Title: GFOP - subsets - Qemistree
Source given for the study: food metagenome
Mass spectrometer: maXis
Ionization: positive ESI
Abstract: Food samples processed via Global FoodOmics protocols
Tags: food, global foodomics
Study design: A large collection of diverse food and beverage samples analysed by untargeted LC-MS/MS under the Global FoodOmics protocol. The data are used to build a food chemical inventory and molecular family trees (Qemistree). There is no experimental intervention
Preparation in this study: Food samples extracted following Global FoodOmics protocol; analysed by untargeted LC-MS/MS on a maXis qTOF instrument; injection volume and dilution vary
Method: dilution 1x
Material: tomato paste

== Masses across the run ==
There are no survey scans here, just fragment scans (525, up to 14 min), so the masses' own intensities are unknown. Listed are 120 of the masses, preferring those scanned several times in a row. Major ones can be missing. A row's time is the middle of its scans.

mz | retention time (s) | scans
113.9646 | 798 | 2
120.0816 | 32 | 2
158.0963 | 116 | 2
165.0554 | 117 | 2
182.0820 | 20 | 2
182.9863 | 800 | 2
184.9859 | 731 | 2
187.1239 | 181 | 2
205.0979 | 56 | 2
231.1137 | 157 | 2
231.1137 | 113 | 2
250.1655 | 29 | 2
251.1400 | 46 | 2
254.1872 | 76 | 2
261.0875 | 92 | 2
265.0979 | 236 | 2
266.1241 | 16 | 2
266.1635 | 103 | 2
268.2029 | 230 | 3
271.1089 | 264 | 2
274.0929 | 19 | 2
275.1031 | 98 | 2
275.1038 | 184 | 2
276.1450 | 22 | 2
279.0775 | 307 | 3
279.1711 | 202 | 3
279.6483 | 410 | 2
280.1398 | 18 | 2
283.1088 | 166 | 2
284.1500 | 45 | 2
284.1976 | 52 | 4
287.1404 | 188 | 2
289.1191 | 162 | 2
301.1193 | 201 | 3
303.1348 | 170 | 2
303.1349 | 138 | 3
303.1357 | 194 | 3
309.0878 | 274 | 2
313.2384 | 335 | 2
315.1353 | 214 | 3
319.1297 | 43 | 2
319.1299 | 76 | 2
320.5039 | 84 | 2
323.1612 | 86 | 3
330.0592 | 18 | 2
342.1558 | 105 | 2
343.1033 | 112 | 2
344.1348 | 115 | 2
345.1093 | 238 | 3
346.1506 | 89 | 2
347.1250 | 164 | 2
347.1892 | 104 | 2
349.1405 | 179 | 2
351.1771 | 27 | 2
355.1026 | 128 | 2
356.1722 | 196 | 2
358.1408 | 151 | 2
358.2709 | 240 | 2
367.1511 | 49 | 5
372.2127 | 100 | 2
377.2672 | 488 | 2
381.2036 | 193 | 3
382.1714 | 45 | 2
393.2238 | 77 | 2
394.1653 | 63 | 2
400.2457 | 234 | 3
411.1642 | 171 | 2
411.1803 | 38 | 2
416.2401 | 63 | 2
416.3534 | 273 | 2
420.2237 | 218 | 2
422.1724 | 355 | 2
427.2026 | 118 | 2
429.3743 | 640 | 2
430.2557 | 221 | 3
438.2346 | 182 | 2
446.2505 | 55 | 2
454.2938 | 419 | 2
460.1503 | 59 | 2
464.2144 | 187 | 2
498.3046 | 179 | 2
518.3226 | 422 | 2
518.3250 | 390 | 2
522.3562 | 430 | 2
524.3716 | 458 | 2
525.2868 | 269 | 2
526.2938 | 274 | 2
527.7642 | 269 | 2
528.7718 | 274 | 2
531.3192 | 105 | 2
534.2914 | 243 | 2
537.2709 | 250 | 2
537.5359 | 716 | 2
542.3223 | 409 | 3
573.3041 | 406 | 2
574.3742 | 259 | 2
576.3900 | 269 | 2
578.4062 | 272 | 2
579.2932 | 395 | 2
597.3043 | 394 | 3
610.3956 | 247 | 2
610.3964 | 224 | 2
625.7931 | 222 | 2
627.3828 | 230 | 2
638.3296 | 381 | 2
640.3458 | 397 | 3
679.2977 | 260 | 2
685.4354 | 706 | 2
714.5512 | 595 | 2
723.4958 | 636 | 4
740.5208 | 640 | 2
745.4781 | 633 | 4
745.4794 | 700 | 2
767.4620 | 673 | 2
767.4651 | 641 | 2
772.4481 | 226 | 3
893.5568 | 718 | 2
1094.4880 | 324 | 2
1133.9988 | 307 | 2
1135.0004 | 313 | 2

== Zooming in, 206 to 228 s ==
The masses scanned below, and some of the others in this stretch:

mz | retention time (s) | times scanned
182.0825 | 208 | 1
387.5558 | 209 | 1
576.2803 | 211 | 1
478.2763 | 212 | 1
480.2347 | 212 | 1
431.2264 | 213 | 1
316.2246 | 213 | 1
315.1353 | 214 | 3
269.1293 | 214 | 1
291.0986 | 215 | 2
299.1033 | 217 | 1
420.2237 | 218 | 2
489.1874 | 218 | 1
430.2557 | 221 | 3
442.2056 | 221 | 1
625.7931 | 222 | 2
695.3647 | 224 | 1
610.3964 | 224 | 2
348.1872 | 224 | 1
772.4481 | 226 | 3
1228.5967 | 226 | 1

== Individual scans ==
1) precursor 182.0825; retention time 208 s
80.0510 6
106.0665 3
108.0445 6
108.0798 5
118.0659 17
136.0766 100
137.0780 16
Ion C9H12NO3+, likely [M+H]+ of C9H11NO3; structure open. Confidence 0.92.
Peak formulas, by exact mass: 136.0766 C8H10NO+ (loss of CH2O2); 118.0659 C8H8N+ (loss of CH2O2 + H2O); 108.0445 C6H6NO+ (loss of C3H6O2)
Candidates for C9H11NO3 [M+H]+, with the chance of each: 8% 4-(2-Formyl-1H-pyrrol-1-yl)butanoic acid, O=Cc1cccn1CCCC(=O)O; 3% 4-(3-formylpyrrol-1-yl)butanoic acid, O=Cc1ccn(CCCC(=O)O)c1; 89% something else

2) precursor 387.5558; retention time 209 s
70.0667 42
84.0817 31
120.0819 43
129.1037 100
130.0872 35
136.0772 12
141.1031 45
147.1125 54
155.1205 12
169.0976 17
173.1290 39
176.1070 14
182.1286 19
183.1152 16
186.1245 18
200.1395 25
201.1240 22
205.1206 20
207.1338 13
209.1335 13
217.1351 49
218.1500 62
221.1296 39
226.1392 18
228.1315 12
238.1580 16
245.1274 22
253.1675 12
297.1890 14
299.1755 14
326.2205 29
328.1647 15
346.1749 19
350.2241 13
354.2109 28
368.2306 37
Fragments with one fitting formula: 136.0772 C8H10NO+, 129.1037 C6H13N2O+, 120.0819 C8H10N+, 84.0817 C5H10N+. No formula scored well. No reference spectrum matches.

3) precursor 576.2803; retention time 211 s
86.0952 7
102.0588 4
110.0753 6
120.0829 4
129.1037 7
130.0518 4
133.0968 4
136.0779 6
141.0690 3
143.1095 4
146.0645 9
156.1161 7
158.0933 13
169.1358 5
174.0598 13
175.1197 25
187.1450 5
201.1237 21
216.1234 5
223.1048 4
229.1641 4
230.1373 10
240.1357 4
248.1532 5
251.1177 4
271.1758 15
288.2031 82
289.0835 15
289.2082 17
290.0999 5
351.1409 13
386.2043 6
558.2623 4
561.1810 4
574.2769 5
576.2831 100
Fragments with one fitting formula: 158.0933 C6H12N3O2+, 129.1037 C6H13N2O+. No formula scored well. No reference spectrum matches.

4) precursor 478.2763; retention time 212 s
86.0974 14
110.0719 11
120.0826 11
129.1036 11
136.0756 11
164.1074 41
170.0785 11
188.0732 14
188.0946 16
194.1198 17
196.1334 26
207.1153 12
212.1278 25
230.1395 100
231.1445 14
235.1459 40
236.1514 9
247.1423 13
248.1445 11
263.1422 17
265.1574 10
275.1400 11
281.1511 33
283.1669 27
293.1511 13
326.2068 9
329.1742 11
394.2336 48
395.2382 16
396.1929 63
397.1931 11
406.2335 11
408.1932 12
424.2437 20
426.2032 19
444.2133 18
Fragments with one fitting formula: 129.1036 C6H13N2O+, 110.0719 C5H8N3+, 86.0974 C5H12N+. No formula scored well. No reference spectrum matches.

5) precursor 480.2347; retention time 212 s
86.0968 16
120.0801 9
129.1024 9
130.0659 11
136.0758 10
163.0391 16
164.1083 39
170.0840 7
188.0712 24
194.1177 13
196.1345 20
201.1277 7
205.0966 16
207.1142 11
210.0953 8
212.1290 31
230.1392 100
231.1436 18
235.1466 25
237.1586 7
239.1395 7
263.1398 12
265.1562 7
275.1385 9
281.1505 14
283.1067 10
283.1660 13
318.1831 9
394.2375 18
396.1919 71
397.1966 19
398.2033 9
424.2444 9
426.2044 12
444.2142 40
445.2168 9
Ion C23H34N3O8+, likely [M+H]+ of C23H33N3O8; structure open. Confidence 0.90. Likely class: Carboxylic acids and derivatives.
Peak formulas, by exact mass: 444.2142 C23H30N3O6+ (loss of 2 H2O); 426.2044 C23H28N3O5+ (loss of 3 H2O); 396.1919 C19H28N2O7+•; 394.2375 C20H32N3O5+ (loss of C3H2O3); 318.1831 C17H24N3O3+ (loss of C6H10O5); 283.1660 C14H23N2O4+ (loss of C9H11NO4); 283.1067 C13H17NO6+•; 281.1505 C14H21N2O4+ (loss of C9H13NO4); 265.1562 C14H21N2O3+; 263.1398 C14H19N2O3+; 239.1395 C12H19N2O3+; 235.1466 C13H19N2O2+; 230.1392 C11H20NO4+; 212.1290 C11H18NO3+; 207.1142 C11H15N2O2+; 196.1345 C11H18NO2+; 188.0712 C11H10NO2+; 164.1083 C10H14NO+; 163.0391 C9H7O3+; 136.0758 C8H10NO+; 130.0659 C9H8N+; 129.1024 C6H13N2O+; 86.0968 C5H12N+
Candidates for C23H33N3O8 [M+H]+, with the chance of each: 15% CC(C)CC(NCC(=O)C(O)C(O)C(O)CO)C(=O)NC(Cc1c[nH]c2ccccc12)C(=O)O (in silico); 4% CCC(C)C(NCC(=O)C(O)C(O)C(O)CO)C(=O)NC(Cc1c[nH]c2ccccc12)C(=O)O (in silico); 81% something else

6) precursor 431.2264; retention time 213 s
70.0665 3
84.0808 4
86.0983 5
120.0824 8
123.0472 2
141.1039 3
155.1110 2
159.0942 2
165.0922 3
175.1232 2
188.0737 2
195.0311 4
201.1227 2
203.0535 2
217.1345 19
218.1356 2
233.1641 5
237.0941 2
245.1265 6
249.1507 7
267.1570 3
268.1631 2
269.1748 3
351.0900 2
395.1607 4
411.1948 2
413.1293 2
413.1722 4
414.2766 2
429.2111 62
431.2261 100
Fragments with one fitting formula: 120.0824 C8H10N+, 84.0808 C5H10N+, 70.0665 C4H8N+. No formula scored well. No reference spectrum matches.

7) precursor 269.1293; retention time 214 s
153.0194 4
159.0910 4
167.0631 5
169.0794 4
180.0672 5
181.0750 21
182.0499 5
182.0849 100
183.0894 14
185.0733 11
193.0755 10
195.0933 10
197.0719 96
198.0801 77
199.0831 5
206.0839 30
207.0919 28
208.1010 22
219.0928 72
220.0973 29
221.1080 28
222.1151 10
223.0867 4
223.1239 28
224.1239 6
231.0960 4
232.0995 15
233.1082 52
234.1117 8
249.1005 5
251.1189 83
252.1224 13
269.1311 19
[M+H]+ of C16H16N2O2; a weak lead is 5-(9H-pyrido[3,4-b]indol-1-yl)pent-2-ene-1,5-diol, OCC=CCC(O)c1nccc2c1[nH]c1ccccc12 or something close to it. Confidence 0.50. Likely class: Harmala alkaloids.
Peak formulas, by exact mass: 269.1311 C16H17N2O2+ (precursor); 251.1189 C16H15N2O+ (loss of H2O); 233.1082 C16H13N2+ (loss of 2 H2O); 223.1239 C15H15N2+ (loss of CH2O2); 221.1080 C15H13N2+ (loss of CH4O2); 219.0928 C15H11N2+; 208.1010 C14H12N2+•; 207.0919 C14H11N2+ (loss of C2H6O2); 198.0801 C12H10N2O+•; 197.0719 C12H9N2O+ (loss of C4H8O); 195.0933 C13H11N2+ (loss of C3H6O2); 182.0849 C12H10N2+•
Candidates for C16H16N2O2 [M+H]+, with the chance of each: 40% 5-(9H-pyrido[3,4-b]indol-1-yl)pent-2-ene-1,5-diol, OCC=CCC(O)c1nccc2c1[nH]c1ccccc12; 8% [(2R,5S)-5-(9H-pyrido[3,4-b]indol-1-yl)oxolan-2-yl]methanol, OCC1CCC(c2nccc3c2[nH]c2ccccc23)O1; 4% C=C(CO)CC(O)c1nccc2c1[nH]c1ccccc12 (in silico); 48% something else

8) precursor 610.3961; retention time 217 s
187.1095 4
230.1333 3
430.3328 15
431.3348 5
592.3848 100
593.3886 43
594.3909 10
Ion C33H56NO9+, likely [M+H]+ of C33H55NO9; structure open. Confidence 0.95. Likely class: Steroids and steroid derivatives.
Peak formulas, by exact mass: 592.3848 C33H54NO8+ (loss of H2O); 430.3328 C27H44NO3+ (loss of C6H12O6)

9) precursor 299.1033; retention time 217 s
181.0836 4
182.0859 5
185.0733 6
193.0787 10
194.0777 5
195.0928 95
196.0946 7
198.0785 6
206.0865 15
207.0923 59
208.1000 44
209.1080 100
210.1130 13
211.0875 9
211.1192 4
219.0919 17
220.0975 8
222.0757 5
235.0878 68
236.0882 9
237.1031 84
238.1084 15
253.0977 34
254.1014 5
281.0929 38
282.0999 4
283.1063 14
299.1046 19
Ion C16H15N2O4+, likely [M+H]+ of C16H14N2O4; structure open. Confidence 0.95.
Peak formulas, by exact mass: 299.1046 C16H15N2O4+ (precursor); 281.0929 C16H13N2O3+ (loss of H2O); 253.0977 C15H13N2O2+ (loss of CH2O2); 237.1031 C15H13N2O+ (loss of CH2O3); 235.0878 C15H11N2O+ (loss of CH2O2 + H2O); 219.0919 C15H11N2+ (loss of CH4O4); 211.0875 C13H11N2O+ (loss of C3H4O3); 209.1080 C14H13N2+ (loss of C2H2O4); 208.1000 C14H12N2+•; 207.0923 C14H11N2+ (loss of C2H4O4); 195.0928 C13H11N2+ (loss of C3H4O4)

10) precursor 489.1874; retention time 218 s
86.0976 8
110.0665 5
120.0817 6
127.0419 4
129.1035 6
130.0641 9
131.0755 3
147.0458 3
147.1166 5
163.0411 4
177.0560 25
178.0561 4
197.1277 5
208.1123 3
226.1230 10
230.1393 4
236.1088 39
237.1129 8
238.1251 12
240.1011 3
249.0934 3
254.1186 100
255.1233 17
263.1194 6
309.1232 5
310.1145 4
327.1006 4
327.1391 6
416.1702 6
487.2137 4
Fragments with one fitting formula: 129.1035 C6H13N2O+, 120.0817 C8H10N+, 86.0976 C5H12N+. No formula scored well. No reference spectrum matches.

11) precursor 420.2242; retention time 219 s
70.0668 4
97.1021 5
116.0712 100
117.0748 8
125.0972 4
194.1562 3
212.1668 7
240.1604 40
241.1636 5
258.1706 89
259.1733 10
Ion C19H34NO9+, likely [M+H]+ of C19H33NO9; structure open. Confidence 0.91. Likely class: Fatty Acyls.
Peak formulas, by exact mass: 258.1706 C13H24NO4+ (loss of C6H10O5); 240.1604 C13H22NO3+ (loss of C6H12O6); 212.1668 C12H22NO2+; 125.0972 C8H13O+; 116.0712 C5H10NO2+; 97.1021 C7H13+

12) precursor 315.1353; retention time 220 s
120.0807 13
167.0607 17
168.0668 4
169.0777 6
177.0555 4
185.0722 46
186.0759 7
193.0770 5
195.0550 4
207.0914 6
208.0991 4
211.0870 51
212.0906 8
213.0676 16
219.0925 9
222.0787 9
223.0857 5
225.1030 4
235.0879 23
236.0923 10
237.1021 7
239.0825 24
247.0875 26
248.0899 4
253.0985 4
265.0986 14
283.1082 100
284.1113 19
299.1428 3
Ion C17H19N2O4+, likely [M+H]+ of C17H18N2O4; structure open. Confidence 0.99. Likely class: Harmala alkaloids.
Peak formulas, by exact mass: 283.1082 C16H15N2O3+ (loss of CH4O); 265.0986 C16H13N2O2+; 247.0875 C16H11N2O+; 239.0825 C14H11N2O2+ (loss of C3H8O2); 235.0879 C15H11N2O+; 222.0787 C11H12NO4+ (loss of C6H7N); 219.0925 C15H11N2+; 213.0676 C12H9N2O2+ (loss of C5H10O2); 211.0870 C13H11N2O+ (loss of C4H8O3); 193.0770 C13H9N2+ (loss of C4H10O4); 185.0722 C11H9N2O+ (loss of C6H10O3); 177.0555 C10H9O3+ (loss of C7H10N2O); 169.0777 C11H9N2+ (loss of C6H10O4); 167.0607 C11H7N2+ (loss of C6H12O4); 120.0807 C8H10N+ (loss of C9H9NO4)
Candidates for C17H18N2O4 [M+H]+, with the chance of each: 13% COC(CC(=O)c1nccc2c1[nH]c1ccccc12)C(O)CO (in silico); 87% something else

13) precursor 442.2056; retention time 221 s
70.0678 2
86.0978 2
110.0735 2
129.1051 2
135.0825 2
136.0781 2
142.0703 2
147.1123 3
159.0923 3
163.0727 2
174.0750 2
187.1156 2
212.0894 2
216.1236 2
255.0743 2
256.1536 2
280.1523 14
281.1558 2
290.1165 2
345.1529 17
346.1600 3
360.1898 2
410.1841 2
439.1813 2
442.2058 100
Elutes with scan 11, and the two masses fit one molecule, C19H33NO9, as [M+H]+ there and [M+Na]+ here. That would make the ion C19H33NNaO9+.
Peak formulas, by exact mass: 442.2058 C19H33NNaO9+ (precursor); 345.1529 C14H26NaO8+ (loss of C5H7NO); 290.1165 C16H18O5+•; 280.1523 C13H23NNaO4+ (loss of C6H10O5); 256.1536 C11H23NNaO4+ (loss of C8H10O5); 255.0743 C8H15O9+ (loss of C11H18NNa); 216.1236 C10H18NO4+; 174.0750 C5H13NNaO4+; 86.0978 C5H12N+

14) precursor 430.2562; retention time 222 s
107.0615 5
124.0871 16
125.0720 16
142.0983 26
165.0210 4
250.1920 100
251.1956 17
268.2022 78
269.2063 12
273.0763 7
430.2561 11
Ion C20H36N3O7+, likely [M+H]+ of C20H35N3O7; structure open. Confidence 0.98. Likely class: Fatty Acyls.
Peak formulas, by exact mass: 430.2561 C20H36N3O7+ (precursor); 268.2022 C14H26N3O2+ (loss of C6H10O5); 250.1920 C14H24N3O+ (loss of C6H12O6); 142.0983 C6H12N3O+; 125.0720 C6H9N2O+; 124.0871 C6H10N3+; 107.0615 C6H7N2+
Candidates for C20H35N3O7 [M+H]+, with the chance of each: 22% CCCCCCCC(=O)NC(COC1OC(CO)C(O)C(O)C1O)Cc1cnc[nH]1 (in silico); 78% something else

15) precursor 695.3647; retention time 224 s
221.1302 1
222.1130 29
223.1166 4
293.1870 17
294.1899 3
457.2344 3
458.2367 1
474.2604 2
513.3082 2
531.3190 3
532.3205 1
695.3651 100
Ion C37H51N4O9+, likely [M+H]+ of C37H50N4O9; structure open. Confidence 0.99. Likely class: Phenols.
Peak formulas, by exact mass: 695.3651 C37H51N4O9+ (precursor); 293.1870 C16H25N2O3+; 222.1130 C12H16NO3+; 221.1302 C12H17N2O2+
Candidates for C37H50N4O9 [M+H]+, with the chance of each: 19% NCCCN(CCCCN(CCCNC(=O)CCc1ccc(O)c(O)c1)C(=O)CCc1ccc(O)c(O)c1)C(=O)CCc1ccc(O)c(O)c1; 19% O=C(CCc1ccc(O)c(O)c1)NCCCNCCCCN(CCCNC(=O)CCc1ccc(O)c(O)c1)C(=O)CCc1ccc(O)c(O)c1 (in silico); 62% something else

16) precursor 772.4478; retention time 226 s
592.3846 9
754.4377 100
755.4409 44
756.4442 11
Tentative composition C39H66NO14+. This scan alone may not settle the call.

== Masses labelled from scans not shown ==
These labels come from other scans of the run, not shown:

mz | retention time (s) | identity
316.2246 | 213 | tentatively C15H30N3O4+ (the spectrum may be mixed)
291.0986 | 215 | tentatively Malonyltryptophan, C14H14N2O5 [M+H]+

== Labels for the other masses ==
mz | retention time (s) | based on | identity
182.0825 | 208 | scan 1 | probably C9H11NO3 [M+H]+
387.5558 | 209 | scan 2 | no label
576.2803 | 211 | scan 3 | no label
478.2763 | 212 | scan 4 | no label
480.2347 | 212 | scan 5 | probably C23H33N3O8 [M+H]+
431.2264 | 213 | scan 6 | no label
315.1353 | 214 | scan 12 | probably C17H18N2O4 [M+H]+
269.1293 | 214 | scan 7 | tentatively 5-(9H-pyrido[3,4-b]indol-1-yl)pent-2-ene-1,5-diol or an isomer, C16H16N2O2 [M+H]+
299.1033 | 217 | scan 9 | probably C16H14N2O4 [M+H]+
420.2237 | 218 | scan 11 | probably C19H33NO9 [M+H]+
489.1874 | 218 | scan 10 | no label
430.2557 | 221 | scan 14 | probably C20H35N3O7 [M+H]+
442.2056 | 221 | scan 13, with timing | probably [M+Na]+ of the molecule that gives 420.2237 (C19H33NO9)
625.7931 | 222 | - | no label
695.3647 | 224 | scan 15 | probably C37H50N4O9 [M+H]+
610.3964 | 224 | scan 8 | probably C33H55NO9 [M+H]+
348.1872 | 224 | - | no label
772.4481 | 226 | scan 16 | tentatively C39H66NO14+
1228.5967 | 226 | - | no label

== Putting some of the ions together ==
- At 218 s, 2 masses probably come from one molecule, C19H33NO9: 420.2237 [M+H]+ and 442.2056 [M+Na]+.